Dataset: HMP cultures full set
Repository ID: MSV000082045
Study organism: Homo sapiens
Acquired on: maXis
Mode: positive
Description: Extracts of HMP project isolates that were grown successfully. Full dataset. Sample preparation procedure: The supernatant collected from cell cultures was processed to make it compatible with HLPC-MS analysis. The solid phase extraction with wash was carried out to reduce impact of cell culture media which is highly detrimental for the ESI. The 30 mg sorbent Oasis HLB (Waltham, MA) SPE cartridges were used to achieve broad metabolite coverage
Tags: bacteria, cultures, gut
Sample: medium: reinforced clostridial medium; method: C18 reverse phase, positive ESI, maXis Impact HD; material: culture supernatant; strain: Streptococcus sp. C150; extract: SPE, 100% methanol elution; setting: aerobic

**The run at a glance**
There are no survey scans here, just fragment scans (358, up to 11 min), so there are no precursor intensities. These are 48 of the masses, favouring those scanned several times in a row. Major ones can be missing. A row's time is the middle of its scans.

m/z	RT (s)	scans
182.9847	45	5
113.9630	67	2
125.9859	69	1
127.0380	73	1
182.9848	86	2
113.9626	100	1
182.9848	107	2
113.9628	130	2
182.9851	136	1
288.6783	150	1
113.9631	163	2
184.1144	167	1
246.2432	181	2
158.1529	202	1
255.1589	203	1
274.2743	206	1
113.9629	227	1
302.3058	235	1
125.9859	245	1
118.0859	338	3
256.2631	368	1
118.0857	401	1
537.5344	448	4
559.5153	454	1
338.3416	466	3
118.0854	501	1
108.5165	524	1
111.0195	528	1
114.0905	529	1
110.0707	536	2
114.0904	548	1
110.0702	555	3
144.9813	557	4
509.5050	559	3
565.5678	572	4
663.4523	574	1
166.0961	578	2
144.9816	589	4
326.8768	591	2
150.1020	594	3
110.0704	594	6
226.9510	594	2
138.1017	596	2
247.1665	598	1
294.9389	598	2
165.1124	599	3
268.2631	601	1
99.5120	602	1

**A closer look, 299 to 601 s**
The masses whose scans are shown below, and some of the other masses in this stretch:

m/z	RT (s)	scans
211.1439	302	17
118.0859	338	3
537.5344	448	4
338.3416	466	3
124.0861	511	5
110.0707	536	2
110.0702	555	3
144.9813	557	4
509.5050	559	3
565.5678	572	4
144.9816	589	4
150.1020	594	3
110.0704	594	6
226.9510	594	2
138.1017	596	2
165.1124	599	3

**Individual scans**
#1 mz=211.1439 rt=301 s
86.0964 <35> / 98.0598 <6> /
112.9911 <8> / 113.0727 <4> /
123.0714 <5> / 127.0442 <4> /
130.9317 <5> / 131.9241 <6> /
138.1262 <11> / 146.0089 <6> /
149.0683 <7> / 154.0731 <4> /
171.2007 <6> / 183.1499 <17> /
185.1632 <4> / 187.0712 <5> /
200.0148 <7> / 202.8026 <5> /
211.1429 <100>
The ion is C11H19N2O2+. Confidence 0.95.
Fragment ions: m/z 86.0964 C5H12N+ loss of C6H7NO2; m/z 98.0598 C5H8NO+ loss of C6H11NO; m/z 138.1262 C9H16N+ loss of C2H3NO2; m/z 154.0731 C7H10N2O2+•; m/z 183.1499 C10H19N2O+ loss of CO; m/z 211.1429 C11H19N2O2+ (precursor)

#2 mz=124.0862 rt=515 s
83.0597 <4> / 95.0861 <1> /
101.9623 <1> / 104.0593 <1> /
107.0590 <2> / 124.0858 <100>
The ion is C6H10N3+. Confidence 1.00.
Fragment ions: m/z 83.0597 C4H7N2+ loss of C2H3N; m/z 107.0590 C6H7N2+ loss of NH3; m/z 124.0858 C6H10N3+ (precursor)

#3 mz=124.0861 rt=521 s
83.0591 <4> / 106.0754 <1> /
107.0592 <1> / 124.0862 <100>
The ion is C6H10N3+. Confidence 0.92.
Fragment ions: m/z 83.0591 C4H7N2+ loss of C2H3N; m/z 107.0592 C6H7N2+ loss of NH3; m/z 124.0862 C6H10N3+ (precursor)

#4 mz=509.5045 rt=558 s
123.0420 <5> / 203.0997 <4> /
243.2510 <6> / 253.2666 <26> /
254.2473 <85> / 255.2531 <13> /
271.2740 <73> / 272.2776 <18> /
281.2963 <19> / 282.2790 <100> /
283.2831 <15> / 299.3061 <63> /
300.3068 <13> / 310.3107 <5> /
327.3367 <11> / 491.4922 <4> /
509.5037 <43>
C32H65N2O2+; most likely C32H64N2O2 as [M+H]+. No structure assigned. Confidence 0.92. Class: Fatty Acyls.
Fragment ions: m/z 254.2473 C16H32NO+; m/z 271.2740 C16H35N2O+; m/z 281.2963 C18H37N2+; m/z 282.2790 C18H36NO+; m/z 299.3061 C18H39N2O+; m/z 310.3107 C20H40NO+ loss of C12H25NO; m/z 327.3367 C20H43N2O+ loss of C12H22O; m/z 491.4922 C32H63N2O+ loss of H2O; m/z 509.5037 C32H65N2O2+ (precursor)
Candidates for C32H64N2O2 [M+H]+, with the chance of each: 50% N-[2-(tetradecanoylamino)ethyl]hexadecanamide, CCCCCCCCCCCCCCCC(=O)NCCNC(=O)CCCCCCCCCCCCC; 50% something else

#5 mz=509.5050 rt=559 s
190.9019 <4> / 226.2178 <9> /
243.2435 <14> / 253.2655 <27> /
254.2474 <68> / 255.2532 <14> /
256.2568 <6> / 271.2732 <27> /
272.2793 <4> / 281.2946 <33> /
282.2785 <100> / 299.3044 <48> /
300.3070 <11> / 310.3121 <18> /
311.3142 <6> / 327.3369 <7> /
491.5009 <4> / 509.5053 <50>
C32H65N2O2+; most likely C32H64N2O2 as [M+H]+. No structure assigned. Confidence 0.94. Class: Fatty Acyls.
Fragment ions: m/z 243.2435 C14H31N2O+; m/z 254.2474 C16H32NO+; m/z 271.2732 C16H35N2O+; m/z 281.2946 C18H37N2+; m/z 282.2785 C18H36NO+; m/z 299.3044 C18H39N2O+; m/z 327.3369 C20H43N2O+ loss of C12H22O; m/z 509.5053 C32H65N2O2+ (precursor)
Candidates for C32H64N2O2 [M+H]+, with the chance of each: 50% N-[2-(tetradecanoylamino)ethyl]hexadecanamide, CCCCCCCCCCCCCCCC(=O)NCCNC(=O)CCCCCCCCCCCCC; 50% something else

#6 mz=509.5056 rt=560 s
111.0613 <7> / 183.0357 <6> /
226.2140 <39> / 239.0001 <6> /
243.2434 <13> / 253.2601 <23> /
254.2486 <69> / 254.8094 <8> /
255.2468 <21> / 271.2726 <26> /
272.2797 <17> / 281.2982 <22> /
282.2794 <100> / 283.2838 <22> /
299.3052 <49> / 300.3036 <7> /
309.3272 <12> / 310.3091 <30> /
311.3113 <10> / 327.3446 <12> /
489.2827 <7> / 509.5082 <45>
C32H65N2O2+; most likely C32H64N2O2 as [M+H]+. No structure assigned. Confidence 0.92. Class: Fatty Acyls.
Fragment ions: m/z 243.2434 C14H31N2O+; m/z 254.2486 C16H32NO+; m/z 271.2726 C16H35N2O+; m/z 282.2794 C18H36NO+; m/z 299.3052 C18H39N2O+; m/z 309.3272 C20H41N2+; m/z 310.3091 C20H40NO+ loss of C12H25NO; m/z 509.5082 C32H65N2O2+ (precursor)
Candidates for C32H64N2O2 [M+H]+, with the chance of each: 50% N-[2-(tetradecanoylamino)ethyl]hexadecanamide, CCCCCCCCCCCCCCCC(=O)NCCNC(=O)CCCCCCCCCCCCC; 50% something else

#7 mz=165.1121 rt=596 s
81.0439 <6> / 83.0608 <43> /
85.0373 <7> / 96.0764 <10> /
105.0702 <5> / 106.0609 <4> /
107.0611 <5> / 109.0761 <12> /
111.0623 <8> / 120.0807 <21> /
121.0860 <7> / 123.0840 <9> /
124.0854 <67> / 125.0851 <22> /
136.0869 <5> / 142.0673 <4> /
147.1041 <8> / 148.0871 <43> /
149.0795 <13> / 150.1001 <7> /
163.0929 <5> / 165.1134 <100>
The ion is C8H13N4+. Confidence 1.00.
Fragment ions: m/z 81.0439 C4H5N2+ loss of C4H8N2; m/z 83.0608 C4H7N2+ loss of C4H6N2; m/z 107.0611 C6H7N2+ loss of C2H6N2; m/z 109.0761 C6H9N2+ loss of C2H4N2; m/z 124.0854 C6H10N3+ loss of C2H3N; m/z 136.0869 C7H10N3+ loss of CH3N; m/z 148.0871 C8H10N3+ loss of NH3; m/z 165.1134 C8H13N4+ (precursor)

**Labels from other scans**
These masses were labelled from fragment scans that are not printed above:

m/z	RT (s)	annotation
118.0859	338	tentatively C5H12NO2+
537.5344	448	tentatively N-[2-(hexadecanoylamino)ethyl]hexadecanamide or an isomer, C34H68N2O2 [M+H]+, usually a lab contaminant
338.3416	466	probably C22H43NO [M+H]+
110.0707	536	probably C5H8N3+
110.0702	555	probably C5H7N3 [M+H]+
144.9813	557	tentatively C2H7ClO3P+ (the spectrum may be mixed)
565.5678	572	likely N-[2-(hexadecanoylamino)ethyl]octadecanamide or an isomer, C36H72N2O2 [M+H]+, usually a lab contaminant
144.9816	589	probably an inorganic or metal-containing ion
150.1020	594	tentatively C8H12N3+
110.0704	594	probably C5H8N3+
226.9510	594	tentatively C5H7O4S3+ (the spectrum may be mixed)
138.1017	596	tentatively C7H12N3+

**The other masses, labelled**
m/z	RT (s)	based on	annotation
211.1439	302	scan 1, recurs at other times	C11H19N2O2+ (perhaps background, or a peak's tail)
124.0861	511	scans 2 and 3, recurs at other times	C6H10N3+ (perhaps background, or a peak's tail)
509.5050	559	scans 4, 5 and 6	probably C32H64N2O2 [M+H]+
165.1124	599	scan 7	C8H13N4+